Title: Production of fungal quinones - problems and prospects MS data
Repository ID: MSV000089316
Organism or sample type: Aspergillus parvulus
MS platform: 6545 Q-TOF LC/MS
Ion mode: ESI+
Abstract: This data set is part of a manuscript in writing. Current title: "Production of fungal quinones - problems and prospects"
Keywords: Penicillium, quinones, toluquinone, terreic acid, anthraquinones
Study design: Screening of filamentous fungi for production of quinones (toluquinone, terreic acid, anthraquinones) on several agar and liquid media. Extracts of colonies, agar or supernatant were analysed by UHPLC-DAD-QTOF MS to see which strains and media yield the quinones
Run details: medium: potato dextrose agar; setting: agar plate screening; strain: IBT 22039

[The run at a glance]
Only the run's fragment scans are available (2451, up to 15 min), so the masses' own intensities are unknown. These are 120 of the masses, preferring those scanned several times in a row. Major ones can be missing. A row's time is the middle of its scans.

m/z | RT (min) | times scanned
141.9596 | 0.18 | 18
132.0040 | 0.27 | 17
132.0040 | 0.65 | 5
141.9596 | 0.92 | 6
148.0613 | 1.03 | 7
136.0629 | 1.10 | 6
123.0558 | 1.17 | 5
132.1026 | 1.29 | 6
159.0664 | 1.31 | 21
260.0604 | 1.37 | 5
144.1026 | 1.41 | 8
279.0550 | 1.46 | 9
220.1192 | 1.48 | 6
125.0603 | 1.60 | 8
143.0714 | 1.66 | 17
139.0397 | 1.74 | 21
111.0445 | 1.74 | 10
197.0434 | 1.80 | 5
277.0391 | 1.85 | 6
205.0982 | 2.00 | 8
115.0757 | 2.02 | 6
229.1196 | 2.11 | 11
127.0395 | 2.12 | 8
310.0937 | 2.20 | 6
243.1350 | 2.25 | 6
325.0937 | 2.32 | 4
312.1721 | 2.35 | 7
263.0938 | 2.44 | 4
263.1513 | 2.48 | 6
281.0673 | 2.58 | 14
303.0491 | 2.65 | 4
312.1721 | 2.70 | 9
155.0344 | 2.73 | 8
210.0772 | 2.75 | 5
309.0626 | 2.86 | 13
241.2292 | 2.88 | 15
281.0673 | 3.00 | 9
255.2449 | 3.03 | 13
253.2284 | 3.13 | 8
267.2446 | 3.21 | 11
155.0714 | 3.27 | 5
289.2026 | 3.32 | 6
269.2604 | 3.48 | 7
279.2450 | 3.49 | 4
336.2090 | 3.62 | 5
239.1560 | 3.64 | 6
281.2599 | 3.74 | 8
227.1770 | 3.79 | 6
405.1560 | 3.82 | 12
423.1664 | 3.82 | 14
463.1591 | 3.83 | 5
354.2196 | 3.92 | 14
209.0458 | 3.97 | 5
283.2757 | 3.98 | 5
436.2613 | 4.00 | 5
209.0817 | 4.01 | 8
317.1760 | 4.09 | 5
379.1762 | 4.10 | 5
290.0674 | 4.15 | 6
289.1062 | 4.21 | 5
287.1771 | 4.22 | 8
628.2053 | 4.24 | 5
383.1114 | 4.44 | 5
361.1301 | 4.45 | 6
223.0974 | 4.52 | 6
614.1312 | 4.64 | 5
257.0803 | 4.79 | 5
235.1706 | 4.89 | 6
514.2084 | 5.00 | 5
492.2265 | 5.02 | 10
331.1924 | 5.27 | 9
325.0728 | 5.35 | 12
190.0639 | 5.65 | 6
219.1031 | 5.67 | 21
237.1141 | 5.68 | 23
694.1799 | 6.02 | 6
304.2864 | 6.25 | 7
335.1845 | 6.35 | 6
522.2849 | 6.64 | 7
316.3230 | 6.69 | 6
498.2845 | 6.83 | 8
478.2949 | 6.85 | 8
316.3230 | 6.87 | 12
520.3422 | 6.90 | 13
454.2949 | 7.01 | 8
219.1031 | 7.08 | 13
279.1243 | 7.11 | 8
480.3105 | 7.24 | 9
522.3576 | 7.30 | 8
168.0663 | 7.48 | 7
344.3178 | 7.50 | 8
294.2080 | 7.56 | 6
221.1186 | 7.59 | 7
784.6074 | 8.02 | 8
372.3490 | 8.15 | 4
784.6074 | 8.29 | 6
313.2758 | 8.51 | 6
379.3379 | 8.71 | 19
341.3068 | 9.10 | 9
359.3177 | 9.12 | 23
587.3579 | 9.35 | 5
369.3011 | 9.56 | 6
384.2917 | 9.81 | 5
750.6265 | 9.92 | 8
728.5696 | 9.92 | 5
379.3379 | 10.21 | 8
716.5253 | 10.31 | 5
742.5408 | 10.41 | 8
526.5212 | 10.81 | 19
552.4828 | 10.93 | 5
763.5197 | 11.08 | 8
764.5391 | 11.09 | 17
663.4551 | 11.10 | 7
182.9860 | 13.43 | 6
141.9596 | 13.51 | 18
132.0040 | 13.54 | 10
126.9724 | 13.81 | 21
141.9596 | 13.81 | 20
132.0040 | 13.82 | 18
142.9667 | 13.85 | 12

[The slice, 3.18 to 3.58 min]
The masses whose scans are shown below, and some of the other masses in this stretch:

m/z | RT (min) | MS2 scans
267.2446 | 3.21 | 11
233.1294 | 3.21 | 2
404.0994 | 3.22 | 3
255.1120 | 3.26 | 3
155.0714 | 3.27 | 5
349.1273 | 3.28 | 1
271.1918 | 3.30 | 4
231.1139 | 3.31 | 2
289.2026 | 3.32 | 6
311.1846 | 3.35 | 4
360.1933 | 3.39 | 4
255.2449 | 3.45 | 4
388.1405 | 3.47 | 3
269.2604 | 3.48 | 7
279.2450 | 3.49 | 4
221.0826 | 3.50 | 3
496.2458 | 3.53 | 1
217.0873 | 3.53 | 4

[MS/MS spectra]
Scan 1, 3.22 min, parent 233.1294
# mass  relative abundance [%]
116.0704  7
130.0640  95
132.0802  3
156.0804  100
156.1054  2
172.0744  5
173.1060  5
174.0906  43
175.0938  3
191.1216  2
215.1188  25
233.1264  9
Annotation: Tentatively N-acetyl-l-tryptophanol, CC(=O)NC(CO)Cc1c[nH]c2ccccc12 (C13H16N2O2, [M+H]+). Estimated probability 0.62. Class: Indoles and derivatives.
Ranked candidates for C13H16N2O2 [M+H]+: N-acetyl-l-tryptophanol, CC(=O)NC(CO)Cc1c[nH]c2ccccc12 (0.62) | something else (0.38)
Annotated peaks: 116.0704 = C5H10NO2+ | 130.0640 = C9H8N+ | 156.0804 = C11H10N+ loss of C2H7NO2 | 172.0744 = C11H10NO+ loss of C2H7NO | 173.1060 = C11H13N2+ loss of C2H4O2 | 174.0906 = C11H12NO+ loss of C2H5NO | 233.1264 = C13H17N2O2+ (precursor)

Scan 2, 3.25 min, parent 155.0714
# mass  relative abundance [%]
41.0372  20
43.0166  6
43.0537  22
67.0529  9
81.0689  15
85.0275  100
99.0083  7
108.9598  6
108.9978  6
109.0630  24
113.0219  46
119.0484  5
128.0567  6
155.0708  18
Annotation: Ion formula C8H11O3+; adduct and structure open. Estimated probability 1.00.
Annotated peaks: 43.0166 = C2H3O+ | 43.0537 = C3H7+ | 67.0529 = C5H7+ loss of C3H4O3 | 81.0689 = C6H9+ loss of C2H2O3 | 85.0275 = C4H5O2+ loss of C4H6O | 109.0630 = C7H9O+ loss of CH2O2 | 113.0219 = C5H5O3+ loss of C3H6 | 119.0484 = C8H7O+ loss of 2 H2O | 155.0708 = C8H11O3+ (precursor)

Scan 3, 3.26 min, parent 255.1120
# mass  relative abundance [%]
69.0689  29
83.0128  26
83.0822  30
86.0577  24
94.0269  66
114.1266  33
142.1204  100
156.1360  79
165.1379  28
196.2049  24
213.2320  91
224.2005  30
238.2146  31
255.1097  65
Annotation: Comes out with scan 1, and together they fit one molecule, C13H16N2O2, as [M+H]+ there and [M+Na]+ here. The ion is then C13H16N2NaO2+.

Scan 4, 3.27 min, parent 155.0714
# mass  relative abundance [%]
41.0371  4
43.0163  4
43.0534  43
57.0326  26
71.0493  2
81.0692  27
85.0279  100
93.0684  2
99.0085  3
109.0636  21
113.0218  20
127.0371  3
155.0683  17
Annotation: Ion formula C8H11O3+; adduct and structure open. Estimated probability 1.00.
Annotated peaks: 43.0534 = C3H7+ | 57.0326 = C3H5O+ loss of C5H6O2 | 81.0692 = C6H9+ loss of C2H2O3 | 85.0279 = C4H5O2+ loss of C4H6O | 109.0636 = C7H9O+ loss of CH2O2 | 113.0218 = C5H5O3+ loss of C3H6 | 155.0683 = C8H11O3+ (precursor)

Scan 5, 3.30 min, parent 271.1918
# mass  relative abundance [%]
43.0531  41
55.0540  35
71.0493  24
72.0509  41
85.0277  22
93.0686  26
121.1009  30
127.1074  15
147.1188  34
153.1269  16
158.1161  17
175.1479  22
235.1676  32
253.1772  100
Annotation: Ion formula C15H27O4+; adduct and structure open. Estimated probability 0.98.
Annotated peaks: 43.0531 = C3H7+ | 55.0540 = C4H7+ | 71.0493 = C4H7O+ | 85.0277 = C4H5O2+ | 93.0686 = C7H9+ | 121.1009 = C9H13+ | 153.1269 = C10H17O+ | 175.1479 = C13H19+ | 235.1676 = C15H23O2+ loss of 2 H2O | 253.1772 = C15H25O3+ loss of H2O

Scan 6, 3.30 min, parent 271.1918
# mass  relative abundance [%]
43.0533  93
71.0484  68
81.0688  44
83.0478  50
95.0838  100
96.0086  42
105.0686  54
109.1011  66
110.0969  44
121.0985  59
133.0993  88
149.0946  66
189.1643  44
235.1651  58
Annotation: Likely formula C15H26O4 ([M+H]+, ion C15H27O4+). Estimated probability 0.71.
Annotated peaks: 43.0533 = C3H7+ | 71.0484 = C4H7O+ | 81.0688 = C6H9+ | 83.0478 = C5H7O+ | 95.0838 = C7H11+ | 105.0686 = C8H9+ | 109.1011 = C8H13+ | 133.0993 = C10H13+ | 149.0946 = C10H13O+

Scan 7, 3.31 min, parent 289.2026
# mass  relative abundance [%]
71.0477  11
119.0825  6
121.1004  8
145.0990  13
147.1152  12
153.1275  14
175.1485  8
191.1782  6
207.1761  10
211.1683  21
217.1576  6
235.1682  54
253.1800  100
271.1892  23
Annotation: Ion formula C15H29O5+; adduct and structure open.

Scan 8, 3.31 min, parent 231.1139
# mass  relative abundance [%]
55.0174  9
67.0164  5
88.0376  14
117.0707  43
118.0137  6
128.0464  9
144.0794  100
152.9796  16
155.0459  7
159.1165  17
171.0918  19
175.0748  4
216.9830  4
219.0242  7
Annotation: Tentatively COC(=O)C1Cc2c([nH]c3ccccc23)CN1 (C13H14N2O2, [M+H]+). Estimated probability 0.61.
Ranked candidates for C13H14N2O2 [M+H]+: COC(=O)C1Cc2c([nH]c3ccccc23)CN1 (0.61) | something else (0.39)
Annotated peaks: 55.0174 = C3H3O+ | 67.0164 = C4H3O+ | 144.0794 = C10H10N+ loss of C3H5NO2 | 159.1165 = C12H15+ loss of CN2O2

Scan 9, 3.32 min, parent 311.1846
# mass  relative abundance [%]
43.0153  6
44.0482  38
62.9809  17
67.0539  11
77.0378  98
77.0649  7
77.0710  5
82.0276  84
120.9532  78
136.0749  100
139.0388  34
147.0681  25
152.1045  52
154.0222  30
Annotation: Ion formula C15H28NaO5+; adduct and structure open. Another ion of the same compound would help confirm this. Much of the strong signal is not assigned to this ion.

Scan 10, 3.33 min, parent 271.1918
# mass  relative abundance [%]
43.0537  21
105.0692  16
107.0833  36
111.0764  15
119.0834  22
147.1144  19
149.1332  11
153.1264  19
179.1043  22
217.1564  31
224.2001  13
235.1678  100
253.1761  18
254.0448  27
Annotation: Ion formula C15H27O4+; adduct and structure open.

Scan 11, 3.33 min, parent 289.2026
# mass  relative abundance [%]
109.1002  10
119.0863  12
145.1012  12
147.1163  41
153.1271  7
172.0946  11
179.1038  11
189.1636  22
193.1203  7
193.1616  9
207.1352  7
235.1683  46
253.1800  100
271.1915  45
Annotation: Ion formula C15H29O5+; adduct and structure open.

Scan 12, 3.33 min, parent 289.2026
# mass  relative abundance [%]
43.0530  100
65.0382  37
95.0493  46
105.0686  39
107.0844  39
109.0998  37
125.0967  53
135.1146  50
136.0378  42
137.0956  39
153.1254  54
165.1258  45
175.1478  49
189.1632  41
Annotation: Ion formula probably C15H29O5+. Estimated probability 0.53.
Annotated peaks: 43.0530 = C3H7+ | 65.0382 = C5H5+ | 95.0493 = C6H7O+ | 105.0686 = C8H9+ | 107.0844 = C8H11+ | 109.0998 = C8H13+ | 137.0956 = C9H13O+ | 153.1254 = C10H17O+ | 175.1478 = C13H19+ | 189.1632 = C14H21+

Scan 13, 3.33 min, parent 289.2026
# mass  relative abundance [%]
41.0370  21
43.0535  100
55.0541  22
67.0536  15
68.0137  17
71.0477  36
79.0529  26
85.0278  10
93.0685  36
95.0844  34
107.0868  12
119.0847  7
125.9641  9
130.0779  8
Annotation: Ion formula probably C15H29O5+. Estimated probability 0.60.
Annotated peaks: 43.0535 = C3H7+ | 55.0541 = C4H7+ | 67.0536 = C5H7+ | 71.0477 = C4H7O+ | 79.0529 = C6H7+ | 85.0278 = C4H5O2+ | 93.0685 = C7H9+ | 95.0844 = C7H11+ | 119.0847 = C9H11+

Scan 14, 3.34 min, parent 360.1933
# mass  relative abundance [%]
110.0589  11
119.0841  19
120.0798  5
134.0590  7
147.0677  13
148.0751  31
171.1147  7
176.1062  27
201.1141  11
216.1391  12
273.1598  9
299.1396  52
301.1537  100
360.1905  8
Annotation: Ion formula probably C19H26N3O4+. This scan alone may not settle the call. Estimated probability 0.65.
Annotated peaks: 110.0589 = C6H8NO+ | 119.0841 = C9H11+ | 120.0798 = C8H10N+ | 134.0590 = C8H8NO+ | 147.0677 = C9H9NO+• | 148.0751 = C9H10NO+ | 171.1147 = C13H15+ | 176.1062 = C11H14NO+ | 201.1141 = C13H15NO+• | 301.1537 = C17H21N2O3+ loss of C2H5NO | 360.1905 = C19H26N3O4+ (precursor)

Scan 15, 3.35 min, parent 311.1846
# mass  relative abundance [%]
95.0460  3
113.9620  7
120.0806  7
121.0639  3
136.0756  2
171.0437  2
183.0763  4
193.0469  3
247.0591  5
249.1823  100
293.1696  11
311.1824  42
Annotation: Ion formula probably C15H28NaO5+. Another ion of the same compound would help confirm this.

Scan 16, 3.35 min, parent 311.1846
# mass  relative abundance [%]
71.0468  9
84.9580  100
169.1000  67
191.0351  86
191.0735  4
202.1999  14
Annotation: Ion formula C15H28NaO5+; adduct and structure open. Another ion of the same compound would help confirm this. Much of the strong signal is not assigned to this ion.

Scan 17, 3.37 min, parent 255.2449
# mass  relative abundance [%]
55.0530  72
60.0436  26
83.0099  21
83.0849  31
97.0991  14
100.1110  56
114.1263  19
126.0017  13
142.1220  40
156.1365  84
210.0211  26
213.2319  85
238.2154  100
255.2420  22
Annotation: Likely formula C15H30N2O ([M+H]+, ion C15H31N2O+). Estimated probability 0.80.
Annotated peaks: 55.0530 = C4H7+ | 60.0436 = C2H6NO+ | 83.0849 = C6H11+ | 100.1110 = C6H14N+ | 114.1263 = C7H16N+ | 142.1220 = C8H16NO+ | 156.1365 = C9H18NO+ loss of C6H13N | 213.2319 = C13H29N2+ loss of C2H2O | 238.2154 = C15H28NO+ loss of NH3 | 255.2420 = C15H31N2O+ (precursor)

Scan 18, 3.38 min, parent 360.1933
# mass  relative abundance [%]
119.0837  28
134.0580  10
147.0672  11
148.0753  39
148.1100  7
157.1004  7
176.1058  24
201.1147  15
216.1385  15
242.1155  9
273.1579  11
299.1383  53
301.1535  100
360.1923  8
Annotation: Ion formula probably C19H26N3O4+. This scan alone may not settle the call. Estimated probability 0.76.
Annotated peaks: 119.0837 = C9H11+ | 147.0672 = C9H9NO+• | 148.0753 = C9H10NO+ | 148.1100 = C10H14N+ | 157.1004 = C12H13+ | 176.1058 = C11H14NO+ | 242.1155 = C15H16NO2+ | 273.1579 = C16H21N2O2+ loss of C3H5NO2 | 299.1383 = C17H19N2O3+ loss of C2H7NO | 301.1535 = C17H21N2O3+ loss of C2H5NO | 360.1923 = C19H26N3O4+ (precursor)

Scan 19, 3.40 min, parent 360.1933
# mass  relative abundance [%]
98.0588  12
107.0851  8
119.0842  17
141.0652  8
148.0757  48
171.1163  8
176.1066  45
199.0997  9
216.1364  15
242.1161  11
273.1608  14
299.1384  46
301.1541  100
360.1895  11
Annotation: Ion formula probably C19H26N3O4+. This scan alone may not settle the call. Estimated probability 0.76.
Annotated peaks: 98.0588 = C5H8NO+ | 107.0851 = C8H11+ | 119.0842 = C9H11+ | 141.0652 = C6H9N2O2+ | 171.1163 = C13H15+ | 176.1066 = C11H14NO+ | 216.1364 = C14H18NO+ | 242.1161 = C15H16NO2+ | 299.1384 = C17H19N2O3+ loss of C2H7NO | 301.1541 = C17H21N2O3+ loss of C2H5NO | 360.1895 = C19H26N3O4+ (precursor)

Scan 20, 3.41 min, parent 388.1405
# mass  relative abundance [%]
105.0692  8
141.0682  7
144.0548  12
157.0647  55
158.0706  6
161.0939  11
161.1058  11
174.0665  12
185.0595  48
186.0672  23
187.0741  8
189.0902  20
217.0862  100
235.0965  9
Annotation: Low-mass fragments fit 161.1058 C10H13N2+, 141.0682 C11H9+, 105.0692 C8H9+. No formula scored well. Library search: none.

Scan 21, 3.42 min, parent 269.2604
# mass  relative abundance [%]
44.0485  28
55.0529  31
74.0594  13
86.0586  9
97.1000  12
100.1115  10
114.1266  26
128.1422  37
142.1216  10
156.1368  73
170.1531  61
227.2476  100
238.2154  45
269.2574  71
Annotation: Likely formula C16H32N2O ([M+H]+, ion C16H33N2O+). Estimated probability 0.71.
Annotated peaks: 44.0485 = C2H6N+ | 55.0529 = C4H7+ | 74.0594 = C3H8NO+ | 86.0586 = C4H8NO+ | 97.1000 = C7H13+ | 100.1115 = C6H14N+ | 114.1266 = C7H16N+ | 128.1422 = C8H18N+ | 142.1216 = C8H16NO+ | 156.1368 = C9H18NO+ | 170.1531 = C10H20NO+ loss of C6H13N | 227.2476 = C14H31N2+ loss of C2H2O | 238.2154 = C15H28NO+ loss of CH5N | 269.2574 = C16H33N2O+ (precursor)

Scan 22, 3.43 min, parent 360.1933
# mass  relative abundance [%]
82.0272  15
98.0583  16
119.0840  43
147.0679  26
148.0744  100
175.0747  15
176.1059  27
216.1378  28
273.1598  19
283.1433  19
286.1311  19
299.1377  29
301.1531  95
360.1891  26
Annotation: Likely formula C19H25N3O4 ([M+H]+, ion C19H26N3O4+). This scan alone may not settle the call. Estimated probability 0.71.
Annotated peaks: 82.0272 = C4H4NO+ | 98.0583 = C5H8NO+ | 119.0840 = C9H11+ | 148.0744 = C9H10NO+ | 175.0747 = C11H11O2+ | 176.1059 = C11H14NO+ | 216.1378 = C14H18NO+ | 283.1433 = C17H19N2O2+ loss of C2H7NO2 | 299.1377 = C17H19N2O3+ loss of C2H7NO | 301.1531 = C17H21N2O3+ loss of C2H5NO | 360.1891 = C19H26N3O4+ (precursor)

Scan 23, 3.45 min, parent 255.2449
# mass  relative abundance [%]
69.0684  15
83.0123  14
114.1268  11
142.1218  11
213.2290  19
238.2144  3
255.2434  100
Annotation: Mass differences fit NH3 to 238.2144. No formula scored well. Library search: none.

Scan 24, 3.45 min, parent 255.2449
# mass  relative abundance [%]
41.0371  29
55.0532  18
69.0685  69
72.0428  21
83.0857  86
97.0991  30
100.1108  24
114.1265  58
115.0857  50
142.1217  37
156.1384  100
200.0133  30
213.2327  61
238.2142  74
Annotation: Likely formula C15H30N2O ([M+H]+, ion C15H31N2O+). This scan alone may not settle the call. Estimated probability 0.74.
Annotated peaks: 55.0532 = C4H7+ | 69.0685 = C5H9+ | 83.0857 = C6H11+ | 100.1108 = C6H14N+ | 114.1265 = C7H16N+ | 115.0857 = C5H11N2O+ | 142.1217 = C8H16NO+ | 238.2142 = C15H28NO+ loss of NH3

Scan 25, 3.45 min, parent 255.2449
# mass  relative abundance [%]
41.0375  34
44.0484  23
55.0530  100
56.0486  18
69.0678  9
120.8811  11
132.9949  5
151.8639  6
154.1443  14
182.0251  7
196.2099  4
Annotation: Likely formula C15H30N2O ([M+H]+, ion C15H31N2O+). This scan alone may not settle the call. Estimated probability 0.74.
Annotated peaks: 41.0375 = C3H5+ | 44.0484 = C2H6N+ | 55.0530 = C4H7+ | 56.0486 = C3H6N+

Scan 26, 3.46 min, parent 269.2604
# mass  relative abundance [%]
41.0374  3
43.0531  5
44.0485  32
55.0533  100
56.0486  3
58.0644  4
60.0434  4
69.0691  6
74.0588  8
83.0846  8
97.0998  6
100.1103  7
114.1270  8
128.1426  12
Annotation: Likely formula C16H32N2O ([M+H]+, ion C16H33N2O+). Estimated probability 0.86.
Annotated peaks: 43.0531 = C3H7+ | 44.0485 = C2H6N+ | 55.0533 = C4H7+ | 69.0691 = C5H9+ | 74.0588 = C3H8NO+ | 83.0846 = C6H11+ | 97.0998 = C7H13+ | 114.1270 = C7H16N+ | 128.1426 = C8H18N+

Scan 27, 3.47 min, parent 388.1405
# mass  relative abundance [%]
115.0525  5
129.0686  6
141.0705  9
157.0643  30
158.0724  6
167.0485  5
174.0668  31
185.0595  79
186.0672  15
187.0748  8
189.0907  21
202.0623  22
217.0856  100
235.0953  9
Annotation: Formula candidates: C20H22NO7+ 0.73. If C20H22NO7+: fragment formulas: 235.0953 C13H15O4+, 217.0856 C13H13O3+, 189.0907 C12H13O2+, 187.0748 C12H11O2+, 185.0595 C12H9O2+, 167.0485 C12H7O+, 157.0643 C11H9O+, 129.0686 C10H9+, 115.0525 C9H7+. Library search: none.

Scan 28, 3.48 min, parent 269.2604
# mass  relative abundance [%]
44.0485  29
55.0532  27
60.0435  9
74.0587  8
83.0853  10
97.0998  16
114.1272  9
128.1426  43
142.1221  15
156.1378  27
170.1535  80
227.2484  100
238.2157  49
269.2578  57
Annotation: Likely formula C16H32N2O ([M+H]+, ion C16H33N2O+). Estimated probability 0.71.
Annotated peaks: 44.0485 = C2H6N+ | 55.0532 = C4H7+ | 60.0435 = C2H6NO+ | 74.0587 = C3H8NO+ | 83.0853 = C6H11+ | 97.0998 = C7H13+ | 114.1272 = C7H16N+ | 128.1426 = C8H18N+ | 142.1221 = C8H16NO+ | 156.1378 = C9H18NO+ | 170.1535 = C10H20NO+ loss of C6H13N | 238.2157 = C15H28NO+ loss of CH5N | 269.2578 = C16H33N2O+ (precursor)

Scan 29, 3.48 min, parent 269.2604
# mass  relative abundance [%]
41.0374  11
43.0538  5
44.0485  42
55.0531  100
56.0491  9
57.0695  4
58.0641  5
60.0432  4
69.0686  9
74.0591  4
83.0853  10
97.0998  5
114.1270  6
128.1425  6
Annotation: Likely formula C16H32N2O ([M+H]+, ion C16H33N2O+). Estimated probability 0.86.
Annotated peaks: 41.0374 = C3H5+ | 43.0538 = C3H7+ | 44.0485 = C2H6N+ | 55.0531 = C4H7+ | 56.0491 = C3H6N+ | 57.0695 = C4H9+ | 58.0641 = C3H8N+ | 60.0432 = C2H6NO+ | 69.0686 = C5H9+ | 74.0591 = C3H8NO+ | 83.0853 = C6H11+ | 97.0998 = C7H13+ | 114.1270 = C7H16N+ | 128.1425 = C8H18N+

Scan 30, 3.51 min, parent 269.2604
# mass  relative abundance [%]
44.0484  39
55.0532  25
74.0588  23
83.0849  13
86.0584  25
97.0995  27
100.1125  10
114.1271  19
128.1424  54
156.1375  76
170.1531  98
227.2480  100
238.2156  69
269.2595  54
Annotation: Mass differences fit CH5N to 238.2156. Low-mass fragments fit 55.0532 C4H7+, 44.0484 C2H6N+. No formula scored well. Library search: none.

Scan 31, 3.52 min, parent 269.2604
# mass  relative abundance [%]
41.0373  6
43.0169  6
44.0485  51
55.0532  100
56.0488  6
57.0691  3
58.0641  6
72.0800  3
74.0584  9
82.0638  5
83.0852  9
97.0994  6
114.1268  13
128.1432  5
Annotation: Likely formula C16H32N2O ([M+H]+, ion C16H33N2O+). Estimated probability 0.86.
Annotated peaks: 41.0373 = C3H5+ | 43.0169 = C2H3O+ | 44.0485 = C2H6N+ | 55.0532 = C4H7+ | 56.0488 = C3H6N+ | 58.0641 = C3H8N+ | 82.0638 = C5H8N+ | 83.0852 = C6H11+ | 97.0994 = C7H13+ | 114.1268 = C7H16N+ | 128.1432 = C8H18N+

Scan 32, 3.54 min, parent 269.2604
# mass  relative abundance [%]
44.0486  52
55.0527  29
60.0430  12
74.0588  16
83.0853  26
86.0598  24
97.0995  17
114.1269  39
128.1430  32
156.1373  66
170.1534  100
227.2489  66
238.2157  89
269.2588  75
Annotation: Mass differences fit CH5N to 238.2157. Formula candidates: C16H33N2O+ 0.61. Top candidate: [M+H]+ of C16H32N2O. If C16H33N2O+: fragments: 238.2157 C15H28NO+, 170.1534 C10H20NO+, 156.1373 C9H18NO+, 128.1430 C8H18N+, 114.1269 C7H16N+, 97.0995 C7H13+, 86.0598 C4H8NO+, 83.0853 C6H11+, 74.0588 C3H8NO+, 60.0430 C2H6NO+, 44.0486 C2H6N+. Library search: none.

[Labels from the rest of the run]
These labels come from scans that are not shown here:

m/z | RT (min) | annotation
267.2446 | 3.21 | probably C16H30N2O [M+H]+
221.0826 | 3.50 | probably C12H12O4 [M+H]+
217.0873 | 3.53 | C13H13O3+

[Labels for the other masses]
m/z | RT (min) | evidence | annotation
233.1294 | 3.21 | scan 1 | tentatively N-acetyl-l-tryptophanol, C13H16N2O2 [M+H]+
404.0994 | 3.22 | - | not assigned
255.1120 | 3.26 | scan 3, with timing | probably [M+Na]+ of the molecule that gives 233.1294 (tentatively N-acetyl-l-tryptophanol)
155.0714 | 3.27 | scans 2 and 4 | C8H11O3+
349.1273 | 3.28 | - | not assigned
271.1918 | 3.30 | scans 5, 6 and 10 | probably C15H26O4 [M+H]+
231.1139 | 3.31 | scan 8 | tentatively COC(=O)C1Cc2c([nH]c3ccccc23)CN1, C13H14N2O2 [M+H]+
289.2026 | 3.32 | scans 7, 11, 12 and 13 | probably C15H29O5+
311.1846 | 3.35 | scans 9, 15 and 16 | probably C15H28NaO5+ (the spectrum may be mixed)
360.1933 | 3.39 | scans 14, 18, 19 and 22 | probably C19H25N3O4 [M+H]+
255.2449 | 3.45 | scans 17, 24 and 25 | probably C15H30N2O [M+H]+
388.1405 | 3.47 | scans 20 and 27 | not assigned
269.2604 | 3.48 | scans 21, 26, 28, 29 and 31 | probably C16H32N2O [M+H]+
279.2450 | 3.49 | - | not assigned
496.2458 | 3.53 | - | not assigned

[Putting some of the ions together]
- At 3.21 min, 2 masses probably come from one molecule, tentatively N-acetyl-l-tryptophanol (C13H16N2O2): 233.1294 [M+H]+ and 255.1120 [M+Na]+.